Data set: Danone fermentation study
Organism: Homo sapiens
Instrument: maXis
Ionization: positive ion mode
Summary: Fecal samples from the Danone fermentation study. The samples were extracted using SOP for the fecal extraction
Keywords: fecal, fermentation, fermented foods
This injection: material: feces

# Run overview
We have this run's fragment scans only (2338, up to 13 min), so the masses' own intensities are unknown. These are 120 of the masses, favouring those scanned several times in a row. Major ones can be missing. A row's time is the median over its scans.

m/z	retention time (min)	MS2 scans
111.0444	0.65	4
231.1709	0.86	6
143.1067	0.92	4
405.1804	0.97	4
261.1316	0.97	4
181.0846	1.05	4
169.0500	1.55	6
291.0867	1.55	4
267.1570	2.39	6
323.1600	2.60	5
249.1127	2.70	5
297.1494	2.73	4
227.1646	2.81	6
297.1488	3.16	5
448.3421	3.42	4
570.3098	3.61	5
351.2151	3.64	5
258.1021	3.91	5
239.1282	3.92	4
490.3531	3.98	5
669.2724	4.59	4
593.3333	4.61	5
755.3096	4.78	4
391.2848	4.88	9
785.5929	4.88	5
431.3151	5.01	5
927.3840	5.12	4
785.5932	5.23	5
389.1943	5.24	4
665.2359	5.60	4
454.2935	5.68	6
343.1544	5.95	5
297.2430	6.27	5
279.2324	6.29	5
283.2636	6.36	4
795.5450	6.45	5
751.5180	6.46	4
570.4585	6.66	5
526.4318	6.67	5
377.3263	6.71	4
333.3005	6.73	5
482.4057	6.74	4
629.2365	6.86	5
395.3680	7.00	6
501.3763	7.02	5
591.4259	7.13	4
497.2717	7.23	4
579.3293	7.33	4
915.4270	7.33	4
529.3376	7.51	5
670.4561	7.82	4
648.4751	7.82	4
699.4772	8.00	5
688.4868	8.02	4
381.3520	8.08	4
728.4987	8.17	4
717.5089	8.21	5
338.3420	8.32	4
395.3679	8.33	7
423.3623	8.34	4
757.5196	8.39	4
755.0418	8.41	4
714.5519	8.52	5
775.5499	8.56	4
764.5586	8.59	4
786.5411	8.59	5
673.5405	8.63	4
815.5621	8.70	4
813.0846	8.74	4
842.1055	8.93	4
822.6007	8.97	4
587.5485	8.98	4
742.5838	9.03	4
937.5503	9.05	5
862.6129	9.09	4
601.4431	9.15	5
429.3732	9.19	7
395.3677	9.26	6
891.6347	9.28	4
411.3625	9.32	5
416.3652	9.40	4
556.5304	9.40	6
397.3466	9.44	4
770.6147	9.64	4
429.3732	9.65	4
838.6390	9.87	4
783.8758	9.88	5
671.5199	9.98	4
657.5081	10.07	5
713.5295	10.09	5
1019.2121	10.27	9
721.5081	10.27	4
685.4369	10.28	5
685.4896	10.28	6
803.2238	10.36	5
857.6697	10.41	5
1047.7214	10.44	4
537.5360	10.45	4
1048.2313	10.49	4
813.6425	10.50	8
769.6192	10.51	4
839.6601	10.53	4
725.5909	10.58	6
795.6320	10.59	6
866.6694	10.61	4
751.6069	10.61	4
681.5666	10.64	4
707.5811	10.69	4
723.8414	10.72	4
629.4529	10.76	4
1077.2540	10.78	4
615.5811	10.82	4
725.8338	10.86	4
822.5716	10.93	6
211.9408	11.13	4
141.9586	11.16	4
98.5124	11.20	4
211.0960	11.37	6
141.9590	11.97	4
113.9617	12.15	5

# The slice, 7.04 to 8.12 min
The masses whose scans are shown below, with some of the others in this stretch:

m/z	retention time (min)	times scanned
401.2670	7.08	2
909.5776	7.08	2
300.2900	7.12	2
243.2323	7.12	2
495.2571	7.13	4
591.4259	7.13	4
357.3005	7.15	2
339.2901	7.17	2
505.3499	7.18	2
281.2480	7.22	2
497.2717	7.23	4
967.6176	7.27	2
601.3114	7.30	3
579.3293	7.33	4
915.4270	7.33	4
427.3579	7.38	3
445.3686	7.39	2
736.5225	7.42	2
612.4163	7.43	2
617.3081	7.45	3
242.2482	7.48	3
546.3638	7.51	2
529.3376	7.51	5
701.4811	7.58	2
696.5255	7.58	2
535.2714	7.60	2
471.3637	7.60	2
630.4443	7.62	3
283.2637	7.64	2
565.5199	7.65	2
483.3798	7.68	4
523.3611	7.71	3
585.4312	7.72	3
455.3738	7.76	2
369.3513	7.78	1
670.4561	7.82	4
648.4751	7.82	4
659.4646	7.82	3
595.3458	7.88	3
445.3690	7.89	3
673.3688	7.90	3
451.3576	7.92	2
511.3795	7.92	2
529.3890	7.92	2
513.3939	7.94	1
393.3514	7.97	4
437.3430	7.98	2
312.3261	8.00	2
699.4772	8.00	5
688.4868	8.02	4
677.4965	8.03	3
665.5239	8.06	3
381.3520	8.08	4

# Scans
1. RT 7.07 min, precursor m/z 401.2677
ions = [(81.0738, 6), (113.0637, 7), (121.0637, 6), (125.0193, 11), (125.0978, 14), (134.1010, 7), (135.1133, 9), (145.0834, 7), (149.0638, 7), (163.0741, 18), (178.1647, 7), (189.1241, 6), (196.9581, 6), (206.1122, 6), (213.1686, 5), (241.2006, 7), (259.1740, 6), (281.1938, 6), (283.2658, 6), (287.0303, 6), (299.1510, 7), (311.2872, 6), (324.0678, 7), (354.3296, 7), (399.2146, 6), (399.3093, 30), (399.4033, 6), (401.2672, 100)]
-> Tentative composition C23H38NaO4+. Another ion of the same compound would help confirm this.

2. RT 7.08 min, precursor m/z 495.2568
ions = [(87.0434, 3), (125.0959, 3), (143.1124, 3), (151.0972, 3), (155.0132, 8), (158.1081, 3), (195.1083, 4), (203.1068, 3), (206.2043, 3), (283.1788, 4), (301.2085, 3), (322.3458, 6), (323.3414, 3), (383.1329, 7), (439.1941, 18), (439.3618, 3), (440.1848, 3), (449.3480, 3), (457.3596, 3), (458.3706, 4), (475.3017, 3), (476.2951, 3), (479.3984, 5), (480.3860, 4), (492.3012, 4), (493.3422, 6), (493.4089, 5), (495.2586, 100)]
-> Mass differences fit C4H8 to 439.1941. Fragments with one fitting formula: 125.0959 C8H13O+.

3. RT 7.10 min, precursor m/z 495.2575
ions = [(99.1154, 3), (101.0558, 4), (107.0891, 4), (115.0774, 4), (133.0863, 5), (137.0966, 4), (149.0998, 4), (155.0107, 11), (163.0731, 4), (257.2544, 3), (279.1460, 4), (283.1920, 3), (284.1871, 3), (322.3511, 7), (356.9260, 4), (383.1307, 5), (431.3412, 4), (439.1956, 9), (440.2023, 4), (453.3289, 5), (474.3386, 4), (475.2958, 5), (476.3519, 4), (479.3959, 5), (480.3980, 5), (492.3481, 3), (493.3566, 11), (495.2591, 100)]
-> Mass differences fit C4H8 to 439.1956. Fragments with one fitting formula: 137.0966 C9H13O+, 133.0863 C6H13O3+. Often a marker: 133.0863 (polyethylene glycol unit); isomers are possible.

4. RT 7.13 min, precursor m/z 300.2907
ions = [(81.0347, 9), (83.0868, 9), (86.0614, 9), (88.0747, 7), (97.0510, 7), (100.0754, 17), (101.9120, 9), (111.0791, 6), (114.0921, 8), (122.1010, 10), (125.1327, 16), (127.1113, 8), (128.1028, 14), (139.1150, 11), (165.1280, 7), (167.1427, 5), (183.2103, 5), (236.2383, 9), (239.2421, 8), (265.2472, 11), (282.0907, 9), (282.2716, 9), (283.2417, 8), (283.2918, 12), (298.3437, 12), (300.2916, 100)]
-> Tentative composition C18H38NO2+.

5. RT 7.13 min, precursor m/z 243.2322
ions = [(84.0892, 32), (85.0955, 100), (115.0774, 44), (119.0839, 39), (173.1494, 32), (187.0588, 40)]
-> Tentative composition C15H31O2+. A better scan would help confirm this.

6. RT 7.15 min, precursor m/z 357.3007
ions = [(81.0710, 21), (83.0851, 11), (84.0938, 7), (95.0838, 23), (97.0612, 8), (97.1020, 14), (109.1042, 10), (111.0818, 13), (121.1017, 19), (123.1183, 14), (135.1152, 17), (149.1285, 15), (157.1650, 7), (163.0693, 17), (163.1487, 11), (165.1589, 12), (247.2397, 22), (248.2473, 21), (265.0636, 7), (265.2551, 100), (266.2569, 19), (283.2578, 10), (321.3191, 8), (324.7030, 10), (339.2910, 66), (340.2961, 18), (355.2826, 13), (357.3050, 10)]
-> Composition C21H41O4+; not identified further.

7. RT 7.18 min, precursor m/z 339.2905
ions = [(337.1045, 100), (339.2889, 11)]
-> Tentative composition C21H39O3+. A better scan would help confirm this. Some main peaks are unassigned, so the spectrum may be mixed.

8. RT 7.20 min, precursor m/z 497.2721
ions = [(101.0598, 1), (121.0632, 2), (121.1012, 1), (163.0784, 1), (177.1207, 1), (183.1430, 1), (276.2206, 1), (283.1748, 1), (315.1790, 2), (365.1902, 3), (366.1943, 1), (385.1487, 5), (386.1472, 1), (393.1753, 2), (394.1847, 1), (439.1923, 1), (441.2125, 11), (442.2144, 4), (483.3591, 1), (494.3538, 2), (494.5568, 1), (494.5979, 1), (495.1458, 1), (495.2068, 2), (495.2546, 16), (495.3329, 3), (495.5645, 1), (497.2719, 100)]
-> Fragments with one fitting formula: 121.1012 C9H13+, 101.0598 C5H9O2+.

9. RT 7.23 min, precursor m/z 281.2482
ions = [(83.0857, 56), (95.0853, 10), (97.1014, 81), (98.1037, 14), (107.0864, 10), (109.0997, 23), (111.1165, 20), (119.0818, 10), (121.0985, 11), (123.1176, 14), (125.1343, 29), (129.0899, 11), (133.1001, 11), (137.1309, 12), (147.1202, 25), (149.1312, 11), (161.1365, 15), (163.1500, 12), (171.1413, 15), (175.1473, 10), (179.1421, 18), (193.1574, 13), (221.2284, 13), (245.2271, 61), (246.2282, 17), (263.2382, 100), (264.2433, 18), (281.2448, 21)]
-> Composition C18H33O2+; not identified further. A better scan would help confirm this.

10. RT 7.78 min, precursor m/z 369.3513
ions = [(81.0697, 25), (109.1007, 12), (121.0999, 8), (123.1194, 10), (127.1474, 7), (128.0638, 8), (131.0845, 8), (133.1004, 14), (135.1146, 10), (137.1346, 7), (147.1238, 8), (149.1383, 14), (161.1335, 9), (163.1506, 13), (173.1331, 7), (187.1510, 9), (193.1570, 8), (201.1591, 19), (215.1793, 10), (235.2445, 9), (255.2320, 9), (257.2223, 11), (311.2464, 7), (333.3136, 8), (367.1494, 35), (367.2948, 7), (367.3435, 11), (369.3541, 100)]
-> Fragments with one fitting formula: 173.1331 C13H17+, 147.1238 C5H15N4O+, 81.0697 C6H9+.

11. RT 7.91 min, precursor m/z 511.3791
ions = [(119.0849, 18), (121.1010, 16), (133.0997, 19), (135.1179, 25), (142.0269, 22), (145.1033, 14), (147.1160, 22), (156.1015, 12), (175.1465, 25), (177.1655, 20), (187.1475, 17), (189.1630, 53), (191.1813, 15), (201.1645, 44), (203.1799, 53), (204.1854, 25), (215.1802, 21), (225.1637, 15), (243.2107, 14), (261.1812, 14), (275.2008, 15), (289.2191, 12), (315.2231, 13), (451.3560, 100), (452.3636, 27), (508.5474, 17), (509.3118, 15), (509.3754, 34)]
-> Composition C33H51O4+; not identified further. Confidence 0.97. Likely class: Prenol lipids.
Peak assignments:
  m/z 451.3560 C31H47O2+ (C2H4O2 lost)
  m/z 275.2008 C18H27O2+
  m/z 243.2107 C18H27+
  m/z 225.1637 C17H21+
  m/z 215.1802 C16H23+
  m/z 203.1799 C15H23+
  m/z 201.1645 C15H21+
  m/z 189.1630 C14H21+
  m/z 187.1475 C14H19+
  m/z 147.1160 C11H15+
  m/z 142.0269 C6H6O4+•
  m/z 135.1179 C10H15+
  m/z 121.1010 C9H13+
  m/z 119.0849 C9H11+

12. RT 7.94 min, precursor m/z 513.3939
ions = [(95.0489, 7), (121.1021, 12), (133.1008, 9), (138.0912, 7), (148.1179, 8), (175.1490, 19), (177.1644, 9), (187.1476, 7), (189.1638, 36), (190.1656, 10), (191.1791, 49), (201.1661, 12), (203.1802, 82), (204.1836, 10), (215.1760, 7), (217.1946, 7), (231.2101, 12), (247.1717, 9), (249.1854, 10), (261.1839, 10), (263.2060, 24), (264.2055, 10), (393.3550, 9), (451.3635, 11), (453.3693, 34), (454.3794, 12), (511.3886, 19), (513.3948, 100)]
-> Composition C33H53O4+; not identified further. Confidence 1.00. Likely class: Prenol lipids.
Peak assignments:
  m/z 454.3794 C31H50O2+•
  m/z 249.1854 C16H25O2+
  m/z 231.2101 C17H27+
  m/z 217.1946 C16H25+
  m/z 203.1802 C15H23+
  m/z 191.1791 C14H23+
  m/z 189.1638 C14H21+
  m/z 187.1476 C14H19+
  m/z 177.1644 C13H21+
  m/z 175.1490 C13H19+
  m/z 133.1008 C10H13+
  m/z 121.1021 C9H13+
  m/z 95.0489 C6H7O+

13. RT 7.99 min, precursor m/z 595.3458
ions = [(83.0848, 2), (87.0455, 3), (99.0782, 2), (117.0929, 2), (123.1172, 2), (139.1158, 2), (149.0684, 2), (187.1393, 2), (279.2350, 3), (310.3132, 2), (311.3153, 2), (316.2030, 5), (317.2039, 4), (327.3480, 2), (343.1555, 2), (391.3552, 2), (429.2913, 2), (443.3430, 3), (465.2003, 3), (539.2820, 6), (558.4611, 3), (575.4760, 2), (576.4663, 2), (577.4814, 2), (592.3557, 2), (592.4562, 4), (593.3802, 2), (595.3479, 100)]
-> Tentative composition C30H52NaO10+. Another ion of the same compound would help confirm this.

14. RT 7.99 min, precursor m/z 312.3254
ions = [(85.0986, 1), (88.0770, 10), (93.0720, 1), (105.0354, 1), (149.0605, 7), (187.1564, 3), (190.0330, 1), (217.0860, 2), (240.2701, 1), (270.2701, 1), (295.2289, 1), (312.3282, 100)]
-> Tentative composition C20H42NO+. A better scan would help confirm this.

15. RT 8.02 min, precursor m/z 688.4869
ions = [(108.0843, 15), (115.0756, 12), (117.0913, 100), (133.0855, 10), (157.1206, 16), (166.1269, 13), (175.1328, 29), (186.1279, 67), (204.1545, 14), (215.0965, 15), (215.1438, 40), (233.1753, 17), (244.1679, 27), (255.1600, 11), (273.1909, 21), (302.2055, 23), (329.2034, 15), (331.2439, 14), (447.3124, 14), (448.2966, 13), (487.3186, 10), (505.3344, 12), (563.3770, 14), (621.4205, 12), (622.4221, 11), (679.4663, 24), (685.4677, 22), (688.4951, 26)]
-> Fragments with one fitting formula: 117.0913 C6H13O2+, 115.0756 C6H11O2+.

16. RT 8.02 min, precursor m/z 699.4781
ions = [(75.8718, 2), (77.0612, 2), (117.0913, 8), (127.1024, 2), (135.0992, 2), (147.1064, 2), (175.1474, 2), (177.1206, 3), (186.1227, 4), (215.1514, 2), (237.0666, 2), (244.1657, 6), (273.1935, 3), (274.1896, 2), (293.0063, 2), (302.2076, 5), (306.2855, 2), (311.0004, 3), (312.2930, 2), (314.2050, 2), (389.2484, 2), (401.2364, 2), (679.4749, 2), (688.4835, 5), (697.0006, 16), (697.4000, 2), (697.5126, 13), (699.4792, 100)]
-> Tentative composition C40H68NaO8+. Another ion of the same compound would help confirm this.

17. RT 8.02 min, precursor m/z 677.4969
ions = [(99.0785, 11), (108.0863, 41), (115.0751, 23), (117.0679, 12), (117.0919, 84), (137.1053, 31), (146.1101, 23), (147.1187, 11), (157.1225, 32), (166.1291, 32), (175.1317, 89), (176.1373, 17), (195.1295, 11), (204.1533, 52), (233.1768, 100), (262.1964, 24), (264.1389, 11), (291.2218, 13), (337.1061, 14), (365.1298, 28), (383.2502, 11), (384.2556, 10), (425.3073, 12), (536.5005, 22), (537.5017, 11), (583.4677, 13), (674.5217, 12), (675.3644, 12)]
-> Tentative composition C40H69O8+. A better scan would help confirm this.

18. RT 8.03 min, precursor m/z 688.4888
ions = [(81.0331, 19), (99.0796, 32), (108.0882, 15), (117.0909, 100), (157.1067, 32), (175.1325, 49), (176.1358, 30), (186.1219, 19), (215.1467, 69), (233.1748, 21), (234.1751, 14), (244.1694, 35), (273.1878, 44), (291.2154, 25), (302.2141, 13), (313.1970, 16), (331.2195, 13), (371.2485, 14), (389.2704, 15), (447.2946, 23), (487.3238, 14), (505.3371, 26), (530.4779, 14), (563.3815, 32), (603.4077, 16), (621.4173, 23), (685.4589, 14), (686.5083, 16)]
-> Fragments with one fitting formula: 117.0909 C6H13O2+, 81.0331 C5H5O+.

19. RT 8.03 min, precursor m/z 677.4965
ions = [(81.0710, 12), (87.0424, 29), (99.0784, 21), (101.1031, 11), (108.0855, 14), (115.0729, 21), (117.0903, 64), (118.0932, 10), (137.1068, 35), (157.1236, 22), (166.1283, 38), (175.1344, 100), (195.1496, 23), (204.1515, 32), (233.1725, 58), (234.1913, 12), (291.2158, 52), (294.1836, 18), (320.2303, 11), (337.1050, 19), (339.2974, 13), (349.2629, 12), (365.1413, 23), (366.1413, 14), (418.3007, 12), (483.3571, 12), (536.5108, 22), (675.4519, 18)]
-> Tentative composition C40H69O8+. A better scan would help confirm this.

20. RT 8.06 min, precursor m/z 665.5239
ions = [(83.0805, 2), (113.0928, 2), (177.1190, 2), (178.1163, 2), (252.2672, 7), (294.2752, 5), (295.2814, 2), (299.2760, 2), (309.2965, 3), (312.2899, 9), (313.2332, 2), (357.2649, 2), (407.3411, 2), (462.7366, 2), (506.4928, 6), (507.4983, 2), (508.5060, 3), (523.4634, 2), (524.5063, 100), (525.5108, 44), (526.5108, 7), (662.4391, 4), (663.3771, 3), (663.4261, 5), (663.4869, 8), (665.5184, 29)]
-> Composition C35H74N2O7P+; not identified further.

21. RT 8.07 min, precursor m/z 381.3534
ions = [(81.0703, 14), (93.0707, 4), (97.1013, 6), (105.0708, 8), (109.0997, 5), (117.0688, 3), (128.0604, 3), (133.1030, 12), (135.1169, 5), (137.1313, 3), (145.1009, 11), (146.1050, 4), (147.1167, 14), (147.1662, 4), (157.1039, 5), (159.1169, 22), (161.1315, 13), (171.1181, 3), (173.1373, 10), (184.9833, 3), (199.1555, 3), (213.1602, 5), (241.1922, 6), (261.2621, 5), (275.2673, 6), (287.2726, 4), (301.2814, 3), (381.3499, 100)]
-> Fragments with one fitting formula: 159.1169 C12H15+, 147.1167 C11H15+, 145.1009 C11H13+, 135.1169 C10H15+, 97.1013 C7H13+, 81.0703 C6H9+.

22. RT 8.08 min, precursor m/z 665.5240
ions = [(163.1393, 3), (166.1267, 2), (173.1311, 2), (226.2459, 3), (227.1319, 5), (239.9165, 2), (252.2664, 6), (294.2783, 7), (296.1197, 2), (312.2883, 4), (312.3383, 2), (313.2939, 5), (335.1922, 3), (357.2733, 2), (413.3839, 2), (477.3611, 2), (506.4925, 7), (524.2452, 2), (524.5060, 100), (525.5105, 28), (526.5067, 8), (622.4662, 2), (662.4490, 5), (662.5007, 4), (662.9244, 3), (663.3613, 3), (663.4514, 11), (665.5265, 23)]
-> Composition C35H74N2O7P+; not identified further.

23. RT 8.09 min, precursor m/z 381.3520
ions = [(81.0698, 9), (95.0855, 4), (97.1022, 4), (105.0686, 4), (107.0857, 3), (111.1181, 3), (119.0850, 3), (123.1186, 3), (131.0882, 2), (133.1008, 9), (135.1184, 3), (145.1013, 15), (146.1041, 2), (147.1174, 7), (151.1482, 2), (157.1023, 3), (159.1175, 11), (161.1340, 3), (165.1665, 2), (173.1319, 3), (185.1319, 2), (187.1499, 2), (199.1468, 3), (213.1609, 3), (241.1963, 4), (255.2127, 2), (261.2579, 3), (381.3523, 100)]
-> Ion C28H45+, likely [M+H-2H2O]+ of C28H48O2; structure open. Confidence 0.80. Likely class: Steroids and steroid derivatives.
Possible structures for C28H48O2 [M+H-2H2O]+ (probability):
  CC(C)C(C)CCC(C)C1CCC2C3C(O)C=C4CC(O)CCC4(C)C3CCC12C (0.10)
  something else (0.90)
Peak assignments:
  m/z 381.3523 C28H45+ precursor
  m/z 261.2579 C19H33+
  m/z 185.1319 C14H17+
  m/z 173.1319 C13H17+
  m/z 159.1175 C12H15+
  m/z 157.1023 C12H13+
  m/z 151.1482 C11H19+
  m/z 147.1174 C11H15+
  m/z 145.1013 C11H13+
  m/z 133.1008 C10H13+
  m/z 119.0850 C9H11+
  m/z 107.0857 C8H11+
  m/z 97.1022 C7H13+
  m/z 95.0855 C7H11+
  m/z 81.0698 C6H9+

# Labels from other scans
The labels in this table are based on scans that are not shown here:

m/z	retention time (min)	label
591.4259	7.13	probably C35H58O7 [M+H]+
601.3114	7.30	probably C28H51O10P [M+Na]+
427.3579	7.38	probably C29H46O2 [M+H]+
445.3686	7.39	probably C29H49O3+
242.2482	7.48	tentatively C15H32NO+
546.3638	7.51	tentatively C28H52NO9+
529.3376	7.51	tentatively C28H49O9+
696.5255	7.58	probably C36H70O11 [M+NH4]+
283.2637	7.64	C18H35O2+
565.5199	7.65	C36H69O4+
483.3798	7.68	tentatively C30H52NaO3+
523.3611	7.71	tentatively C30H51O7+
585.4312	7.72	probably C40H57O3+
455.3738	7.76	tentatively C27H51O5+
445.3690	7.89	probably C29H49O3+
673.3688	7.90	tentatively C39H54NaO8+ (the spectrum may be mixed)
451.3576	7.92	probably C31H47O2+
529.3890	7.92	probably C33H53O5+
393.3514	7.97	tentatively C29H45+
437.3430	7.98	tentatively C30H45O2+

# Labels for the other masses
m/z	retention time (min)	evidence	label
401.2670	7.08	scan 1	tentatively C23H38NaO4+
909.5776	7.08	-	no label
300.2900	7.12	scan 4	tentatively C18H38NO2+
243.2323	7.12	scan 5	tentatively C15H31O2+
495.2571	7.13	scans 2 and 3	no label
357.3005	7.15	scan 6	probably C21H41O4+
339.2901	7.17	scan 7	tentatively C21H39O3+ (the spectrum may be mixed)
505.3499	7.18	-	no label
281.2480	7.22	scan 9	probably C18H33O2+
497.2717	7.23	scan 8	no label
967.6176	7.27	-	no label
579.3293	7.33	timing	probably [M+H]+ of the molecule that gives 601.3114 (C28H51O10P)
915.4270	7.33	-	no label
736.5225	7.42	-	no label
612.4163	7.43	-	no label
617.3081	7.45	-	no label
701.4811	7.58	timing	probably [M+Na]+ of the molecule that gives 696.5255 (C36H70O11)
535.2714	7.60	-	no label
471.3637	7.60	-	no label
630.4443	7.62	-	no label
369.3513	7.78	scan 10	no label
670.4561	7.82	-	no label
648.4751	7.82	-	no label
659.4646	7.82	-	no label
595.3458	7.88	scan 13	tentatively C30H52NaO10+
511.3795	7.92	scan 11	C33H51O4+
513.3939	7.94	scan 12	C33H53O4+
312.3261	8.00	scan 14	tentatively C20H42NO+
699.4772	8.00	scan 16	tentatively C40H68NaO8+
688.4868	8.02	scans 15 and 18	no label
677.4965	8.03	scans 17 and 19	tentatively C40H69O8+
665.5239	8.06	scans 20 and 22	probably C35H74N2O7P+
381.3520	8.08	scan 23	probably C28H48O2 [M+H-2H2O]+

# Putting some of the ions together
- At 7.30 min, 2 masses probably come from one molecule, C28H51O10P: 601.3114 [M+Na]+ and 579.3293 [M+H]+.
- At 7.58 min, 2 masses probably come from one molecule, C36H70O11: 696.5255 [M+NH4]+ and 701.4811 [M+Na]+.